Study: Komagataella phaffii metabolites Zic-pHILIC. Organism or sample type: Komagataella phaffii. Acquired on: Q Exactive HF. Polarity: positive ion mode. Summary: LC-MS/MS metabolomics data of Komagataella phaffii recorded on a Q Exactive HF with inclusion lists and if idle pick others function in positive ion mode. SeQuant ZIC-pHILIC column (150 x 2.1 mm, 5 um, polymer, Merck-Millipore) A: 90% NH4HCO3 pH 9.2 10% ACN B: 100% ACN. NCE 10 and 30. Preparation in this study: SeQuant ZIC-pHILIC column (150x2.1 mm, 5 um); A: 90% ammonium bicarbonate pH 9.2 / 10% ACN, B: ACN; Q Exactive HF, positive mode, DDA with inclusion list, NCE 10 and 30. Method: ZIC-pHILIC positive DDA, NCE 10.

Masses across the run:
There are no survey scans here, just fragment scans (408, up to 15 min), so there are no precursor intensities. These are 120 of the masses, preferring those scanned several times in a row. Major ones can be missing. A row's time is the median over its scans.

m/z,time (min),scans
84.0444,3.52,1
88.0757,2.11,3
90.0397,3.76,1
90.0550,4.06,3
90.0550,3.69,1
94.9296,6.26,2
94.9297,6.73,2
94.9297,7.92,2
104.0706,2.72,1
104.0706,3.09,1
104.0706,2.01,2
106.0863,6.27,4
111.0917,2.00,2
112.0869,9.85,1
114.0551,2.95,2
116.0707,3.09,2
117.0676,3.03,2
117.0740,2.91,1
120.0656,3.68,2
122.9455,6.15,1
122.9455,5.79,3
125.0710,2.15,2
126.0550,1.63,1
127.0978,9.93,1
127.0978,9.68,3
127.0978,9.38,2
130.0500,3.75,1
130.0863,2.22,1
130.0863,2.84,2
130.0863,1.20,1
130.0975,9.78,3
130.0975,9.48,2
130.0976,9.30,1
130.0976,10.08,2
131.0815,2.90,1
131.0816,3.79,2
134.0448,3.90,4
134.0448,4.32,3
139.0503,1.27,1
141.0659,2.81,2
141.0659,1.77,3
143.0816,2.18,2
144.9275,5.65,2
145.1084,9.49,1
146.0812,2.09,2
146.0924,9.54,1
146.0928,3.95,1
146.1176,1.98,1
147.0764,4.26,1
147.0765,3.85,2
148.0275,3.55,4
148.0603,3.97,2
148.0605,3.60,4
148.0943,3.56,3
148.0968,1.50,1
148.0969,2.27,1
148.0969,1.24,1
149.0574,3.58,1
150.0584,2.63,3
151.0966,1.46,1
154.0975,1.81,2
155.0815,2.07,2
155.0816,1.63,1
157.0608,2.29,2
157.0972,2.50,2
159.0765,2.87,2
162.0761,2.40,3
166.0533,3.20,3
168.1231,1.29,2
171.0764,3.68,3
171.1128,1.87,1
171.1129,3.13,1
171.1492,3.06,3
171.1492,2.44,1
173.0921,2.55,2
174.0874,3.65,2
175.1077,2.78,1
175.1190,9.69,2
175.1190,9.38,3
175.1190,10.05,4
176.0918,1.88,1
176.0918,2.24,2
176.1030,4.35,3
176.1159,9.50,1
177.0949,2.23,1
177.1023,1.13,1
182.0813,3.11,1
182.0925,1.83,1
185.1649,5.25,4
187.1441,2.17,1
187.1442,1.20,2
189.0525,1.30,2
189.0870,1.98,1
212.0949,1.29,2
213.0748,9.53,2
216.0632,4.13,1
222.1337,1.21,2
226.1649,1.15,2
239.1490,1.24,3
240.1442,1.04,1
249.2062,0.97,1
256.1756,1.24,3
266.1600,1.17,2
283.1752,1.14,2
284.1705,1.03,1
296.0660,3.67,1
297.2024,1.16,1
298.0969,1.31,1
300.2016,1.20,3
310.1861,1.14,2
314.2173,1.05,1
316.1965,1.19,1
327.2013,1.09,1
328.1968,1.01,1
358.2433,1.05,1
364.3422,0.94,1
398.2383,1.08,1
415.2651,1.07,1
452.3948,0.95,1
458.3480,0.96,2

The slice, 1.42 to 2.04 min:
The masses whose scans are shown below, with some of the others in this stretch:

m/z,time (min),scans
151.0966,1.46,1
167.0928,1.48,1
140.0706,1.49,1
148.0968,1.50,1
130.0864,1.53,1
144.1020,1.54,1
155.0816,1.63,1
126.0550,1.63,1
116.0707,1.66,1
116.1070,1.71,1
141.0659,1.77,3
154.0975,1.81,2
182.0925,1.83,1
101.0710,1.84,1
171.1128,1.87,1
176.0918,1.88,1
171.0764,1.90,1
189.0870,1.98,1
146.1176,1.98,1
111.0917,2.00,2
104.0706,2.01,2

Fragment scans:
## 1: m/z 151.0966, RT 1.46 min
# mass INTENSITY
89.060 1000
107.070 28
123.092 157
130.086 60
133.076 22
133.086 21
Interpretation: Likely formula C6H14O4 ([M+H]+, ion C6H15O4+). This scan alone may not settle the call.
Assigned peaks:
  89.060 = C4H9O2+ loss of C2H6O2
Chance of each structure for C6H14O4 [M+H]+:
  Triethylene glycol, OCCOCCOCCO: 26%
  other: 74%

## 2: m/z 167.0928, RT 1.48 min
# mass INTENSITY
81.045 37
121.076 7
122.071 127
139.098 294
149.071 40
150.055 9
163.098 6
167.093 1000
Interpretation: [M+H]+ of C7H10N4O; best candidate, uncertain: 4-amino-5-formamidomethyl-2-methylpyrimidine, Cc1ncc(CNC=O)c(N)n1.
Assigned peaks:
  167.093 = C7H11N4O+ (precursor)
  139.098 = C6H11N4+ loss of CO
  122.071 = C6H8N3+ loss of CH3NO
  81.045 = C4H5N2+ loss of C3H6N2O
Chance of each structure for C7H10N4O [M+H]+:
  4-amino-5-formamidomethyl-2-methylpyrimidine, Cc1ncc(CNC=O)c(N)n1: 64%
  other: 36%

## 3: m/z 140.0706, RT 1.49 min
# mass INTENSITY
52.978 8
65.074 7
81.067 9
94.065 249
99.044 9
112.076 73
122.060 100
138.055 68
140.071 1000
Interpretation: Composition C7H10NO2+; not identified further.
Assigned peaks:
  140.071 = C7H10NO2+ (precursor)
  122.060 = C7H8NO+ loss of H2O
  112.076 = C6H10NO+ loss of CO
  94.065 = C6H8N+ loss of CH2O2

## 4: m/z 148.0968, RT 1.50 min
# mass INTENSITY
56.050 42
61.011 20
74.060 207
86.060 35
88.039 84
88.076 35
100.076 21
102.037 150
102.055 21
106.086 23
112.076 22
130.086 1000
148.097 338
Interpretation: Composition C6H14NO3+; not identified further.
Assigned peaks:
  148.097 = C6H14NO3+ (precursor)
  130.086 = C6H12NO2+ loss of H2O
  88.039 = C3H6NO2+ loss of C3H8O
  74.060 = C3H8NO+ loss of C3H6O2
  56.050 = C3H6N+ loss of C3H8O3

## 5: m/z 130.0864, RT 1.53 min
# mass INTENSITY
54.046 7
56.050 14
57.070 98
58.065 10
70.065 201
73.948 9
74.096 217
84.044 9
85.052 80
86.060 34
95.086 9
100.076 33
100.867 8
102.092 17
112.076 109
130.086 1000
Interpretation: Composition C6H12NO2+; not identified further.
Assigned peaks:
  130.086 = C6H12NO2+ (precursor)
  112.076 = C6H10NO+ loss of H2O
  102.092 = C5H12NO+ loss of CO
  100.076 = C5H10NO+ loss of CH2O
  86.060 = C4H8NO+ loss of C2H4O
  84.044 = C4H6NO+ loss of C2H6O
  74.096 = C4H12N+ loss of C2O2
  70.065 = C4H8N+ loss of C2H4O2
  58.065 = C3H8N+ loss of C3H4O2
  57.070 = C4H9+ loss of C2H3NO2
  56.050 = C3H6N+ loss of C3H6O2

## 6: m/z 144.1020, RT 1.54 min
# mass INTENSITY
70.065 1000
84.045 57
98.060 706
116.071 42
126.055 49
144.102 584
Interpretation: Composition C7H14NO2+; not identified further.
Assigned peaks:
  144.102 = C7H14NO2+ (precursor)
  116.071 = C5H10NO2+ loss of C2H4
  98.060 = C5H8NO+ loss of C2H6O
  84.045 = C4H6NO+ loss of C3H8O
  70.065 = C4H8N+ loss of C3H6O2

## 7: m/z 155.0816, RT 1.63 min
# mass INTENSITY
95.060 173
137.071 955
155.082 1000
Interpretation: Likely formula C7H10N2O2 ([M+H]+, ion C7H11N2O2+).
Assigned peaks:
  155.082 = C7H11N2O2+ (precursor)
  137.071 = C7H9N2O+ loss of H2O
  95.060 = C5H7N2+ loss of C2H4O2

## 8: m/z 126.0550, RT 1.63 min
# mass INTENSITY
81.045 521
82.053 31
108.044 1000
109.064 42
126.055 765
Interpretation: Likely formula C6H7NO2 ([M+H]+, ion C6H8NO2+). This scan alone may not settle the call.
Assigned peaks:
  126.055 = C6H8NO2+ (precursor)
  108.044 = C6H6NO+ loss of H2O
Chance of each structure for C6H7NO2 [M+H]+:
  3-Hydroxypyridine-2-methanol, OCc1ncccc1O: 7%
  6-(hydroxymethyl)pyridin-3-ol, OCc1ccc(O)cn1: 5%
  other: 88%

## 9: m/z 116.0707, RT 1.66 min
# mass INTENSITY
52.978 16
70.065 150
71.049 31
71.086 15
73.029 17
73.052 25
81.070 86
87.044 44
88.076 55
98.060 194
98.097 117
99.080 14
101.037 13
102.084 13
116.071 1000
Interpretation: Likely formula C5H9NO2 ([M+H]+, ion C5H10NO2+).
Assigned peaks:
  116.071 = C5H10NO2+ (precursor)
  98.060 = C5H8NO+ loss of H2O
  88.076 = C4H10NO+ loss of CO
  87.044 = C4H7O2+ loss of CH3N
  73.029 = C3H5O2+ loss of C2H5N
  71.049 = C4H7O+ loss of CH3NO
  70.065 = C4H8N+ loss of CH2O2

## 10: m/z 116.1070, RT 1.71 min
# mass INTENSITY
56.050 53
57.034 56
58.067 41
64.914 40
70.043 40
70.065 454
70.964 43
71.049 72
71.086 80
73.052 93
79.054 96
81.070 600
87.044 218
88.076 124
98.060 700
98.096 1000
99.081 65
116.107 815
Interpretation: Composition C6H14NO+; not identified further.
Assigned peaks:
  116.107 = C6H14NO+ (precursor)
  99.081 = C6H11O+ loss of NH3
  98.096 = C6H12N+ loss of H2O
  88.076 = C4H10NO+ loss of C2H4
  81.070 = C6H9+ loss of H2O + NH3
  71.086 = C5H11+ loss of CH3NO
  71.049 = C4H7O+ loss of C2H7N
  70.065 = C4H8N+ loss of C2H6O
  57.034 = C3H5O+ loss of C3H9N
  56.050 = C3H6N+ loss of C3H8O

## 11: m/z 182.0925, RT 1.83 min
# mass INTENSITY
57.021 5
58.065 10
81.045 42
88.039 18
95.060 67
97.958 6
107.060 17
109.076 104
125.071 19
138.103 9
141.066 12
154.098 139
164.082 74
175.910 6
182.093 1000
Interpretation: Likely formula C8H11N3O2 ([M+H]+, ion C8H12N3O2+).
Assigned peaks:
  182.093 = C8H12N3O2+ (precursor)
  164.082 = C8H10N3O+ loss of H2O
  154.098 = C7H12N3O+ loss of CO
  141.066 = C6H9N2O2+ loss of C2H3N
  138.103 = C7H12N3+ loss of CO2
  125.071 = C6H9N2O+ loss of C2H3NO
  109.076 = C6H9N2+ loss of C2H3NO2
  107.060 = C6H7N2+ loss of C2H5NO2
  95.060 = C5H7N2+ loss of C3H5NO2
  88.039 = C3H6NO2+ loss of C5H6N2
  81.045 = C4H5N2+
  58.065 = C3H8N+

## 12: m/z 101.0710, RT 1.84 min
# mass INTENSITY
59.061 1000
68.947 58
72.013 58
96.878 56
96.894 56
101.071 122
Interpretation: Likely formula C4H8N2O ([M+H]+, ion C4H9N2O+).
Assigned peaks:
  101.071 = C4H9N2O+ (precursor)
  59.061 = C2H7N2+ loss of C2H2O

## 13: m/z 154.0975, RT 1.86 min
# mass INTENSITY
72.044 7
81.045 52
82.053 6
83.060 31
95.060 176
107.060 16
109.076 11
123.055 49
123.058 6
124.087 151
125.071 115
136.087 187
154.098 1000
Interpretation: Composition C7H12N3O+; not identified further.
Assigned peaks:
  154.098 = C7H12N3O+ (precursor)
  136.087 = C7H10N3+ loss of H2O
  125.071 = C6H9N2O+ loss of CH3N
  124.087 = C6H10N3+ loss of CH2O
  123.055 = C6H7N2O+ loss of CH5N
  109.076 = C6H9N2+ loss of CH3NO
  107.060 = C6H7N2+ loss of CH5NO
  95.060 = C5H7N2+ loss of C2H5NO
  83.060 = C4H7N2+ loss of C3H5NO
  81.045 = C4H5N2+ loss of C3H7NO

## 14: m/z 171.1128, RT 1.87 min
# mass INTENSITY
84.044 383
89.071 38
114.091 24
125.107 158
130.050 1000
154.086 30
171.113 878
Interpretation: Composition C8H15N2O2+; not identified further.

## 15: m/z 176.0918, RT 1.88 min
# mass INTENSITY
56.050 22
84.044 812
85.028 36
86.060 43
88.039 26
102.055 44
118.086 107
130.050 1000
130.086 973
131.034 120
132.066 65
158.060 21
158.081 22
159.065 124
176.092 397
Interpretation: [M+H]+ of C7H13NO4, probably Poly(gamma-ethyl L-glutamate), CCOC(=O)CCC(N)C(=O)O. Class: Carboxylic acids and derivatives.
Assigned peaks:
  176.092 = C7H14NO4+ (precursor)
  159.065 = C7H11O4+ loss of NH3
  132.066 = C5H10NO3+ loss of C2H4O
  131.034 = C5H7O4+ loss of C2H7N
  130.086 = C6H12NO2+ loss of CH2O2
  130.050 = C5H8NO3+ loss of C2H6O
  118.086 = C5H12NO2+ loss of C2H2O2
  102.055 = C4H8NO2+ loss of C3H6O2
  86.060 = C4H8NO+ loss of C3H6O3
  84.044 = C4H6NO+ loss of C3H8O3
Chance of each structure for C7H13NO4 [M+H]+:
  Poly(gamma-ethyl L-glutamate), CCOC(=O)CCC(N)C(=O)O: 76%
  other: 24%

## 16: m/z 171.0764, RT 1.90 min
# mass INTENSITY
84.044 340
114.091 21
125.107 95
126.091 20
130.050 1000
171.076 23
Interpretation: Composition C7H11N2O3+; not identified further.
Assigned peaks:
  171.076 = C7H11N2O3+ (precursor)
  130.050 = C5H8NO3+ loss of C2H3N
  84.044 = C4H6NO+ loss of C3H5NO2

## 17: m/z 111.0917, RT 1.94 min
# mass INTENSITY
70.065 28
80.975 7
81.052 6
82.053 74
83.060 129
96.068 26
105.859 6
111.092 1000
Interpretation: Composition C6H11N2+; not identified further.
Assigned peaks:
  111.092 = C6H11N2+ (precursor)
  83.060 = C4H7N2+ loss of C2H4
  70.065 = C4H8N+ loss of C2H3N

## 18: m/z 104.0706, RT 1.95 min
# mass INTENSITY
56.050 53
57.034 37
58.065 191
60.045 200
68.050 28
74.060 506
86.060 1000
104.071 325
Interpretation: Likely formula C4H9NO2 ([M+H]+, ion C4H10NO2+).
Assigned peaks:
  104.071 = C4H10NO2+ (precursor)
  86.060 = C4H8NO+ loss of H2O
  74.060 = C3H8NO+ loss of CH2O
  60.045 = C2H6NO+ loss of C2H4O
  58.065 = C3H8N+ loss of CH2O2
  56.050 = C3H6N+ loss of CH4O2
Chance of each structure for C4H9NO2 [M+H]+:
  [3-(hydroxymethyl)aziridin-2-yl]methanol, OCC1NC1CO: 6%
  2-(2-hydroxyethylamino)acetaldehyde, O=CCNCCO: 5%
  other: 89%

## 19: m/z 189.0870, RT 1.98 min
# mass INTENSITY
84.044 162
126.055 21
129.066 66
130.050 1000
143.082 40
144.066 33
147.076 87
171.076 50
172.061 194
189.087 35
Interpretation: [M+H]+ of Aceglutamide (C7H12N2O4); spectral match. CC(=O)NC(CCC(N)=O)C(=O)O. Belongs to Organic acids and derivatives > Carboxylic acids and derivatives.
Assigned peaks:
  189.087 = C7H13N2O4+ (precursor)
  172.061 = C7H10NO4+ loss of NH3
  171.076 = C7H11N2O3+ loss of H2O
  147.076 = C5H11N2O3+ loss of C2H2O
  144.066 = C6H10NO3+ loss of CH3NO
  143.082 = C6H11N2O2+ loss of CH2O2
  130.050 = C5H8NO3+ loss of C2H5NO
  129.066 = C5H9N2O2+ loss of C2H4O2
  126.055 = C6H8NO2+ loss of CH5NO2
  84.044 = C4H6NO+

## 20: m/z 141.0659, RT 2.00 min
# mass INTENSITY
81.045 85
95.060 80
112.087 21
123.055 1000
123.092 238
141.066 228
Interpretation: [M+H]+ of C6H8N2O2; best candidate, uncertain: imidazole propionate, O=C(O)CCc1c[nH]cn1. Class: Azoles.
Assigned peaks:
  141.066 = C6H9N2O2+ (precursor)
  123.055 = C6H7N2O+ loss of H2O
  95.060 = C5H7N2+ loss of CH2O2
  81.045 = C4H5N2+ loss of C2H4O2
Chance of each structure for C6H8N2O2 [M+H]+:
  imidazole propionate, O=C(O)CCc1c[nH]cn1: 51%
  2-(1,2-dihydropyrazin-2-yl)acetic acid, O=C(O)CC1C=NC=CN1: 5%
  other: 44%

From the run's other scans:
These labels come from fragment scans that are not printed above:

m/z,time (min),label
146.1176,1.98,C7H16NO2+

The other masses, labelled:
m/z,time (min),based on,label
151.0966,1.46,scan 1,probably C6H14O4 [M+H]+
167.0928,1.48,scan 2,"tentatively 4-amino-5-formamidomethyl-2-methylpyrimidine, C7H10N4O [M+H]+"
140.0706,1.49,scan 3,C7H10NO2+
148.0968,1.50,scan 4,C6H14NO3+
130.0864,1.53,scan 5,C6H12NO2+
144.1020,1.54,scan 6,C7H14NO2+
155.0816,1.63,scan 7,probably C7H10N2O2 [M+H]+
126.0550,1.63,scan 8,probably C6H7NO2 [M+H]+
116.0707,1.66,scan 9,probably C5H9NO2 [M+H]+
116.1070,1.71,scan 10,C6H14NO+
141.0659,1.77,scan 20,"tentatively imidazole propionate, C6H8N2O2 [M+H]+"
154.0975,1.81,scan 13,C7H12N3O+
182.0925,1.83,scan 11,probably C8H11N3O2 [M+H]+
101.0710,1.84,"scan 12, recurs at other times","probably C4H8N2O [M+H]+ (perhaps background, or a peak's tail)"
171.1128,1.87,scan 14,probably C8H15N2O2+
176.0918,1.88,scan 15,"likely Poly(gamma-ethyl L-glutamate), C7H13NO4 [M+H]+"
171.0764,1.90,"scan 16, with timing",probably [M+H-H2O]+ of the molecule that gives 189.0870 (putatively Aceglutamide)
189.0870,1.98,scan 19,"putatively Aceglutamide, C7H12N2O4 [M+H]+"
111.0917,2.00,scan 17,C6H11N2+
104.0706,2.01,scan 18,probably C4H9NO2 [M+H]+

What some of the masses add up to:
- At 1.98 min, 2 masses probably come from one molecule, putatively Aceglutamide (C7H12N2O4): 189.0870 [M+H]+ and 171.0764 [M+H-H2O]+.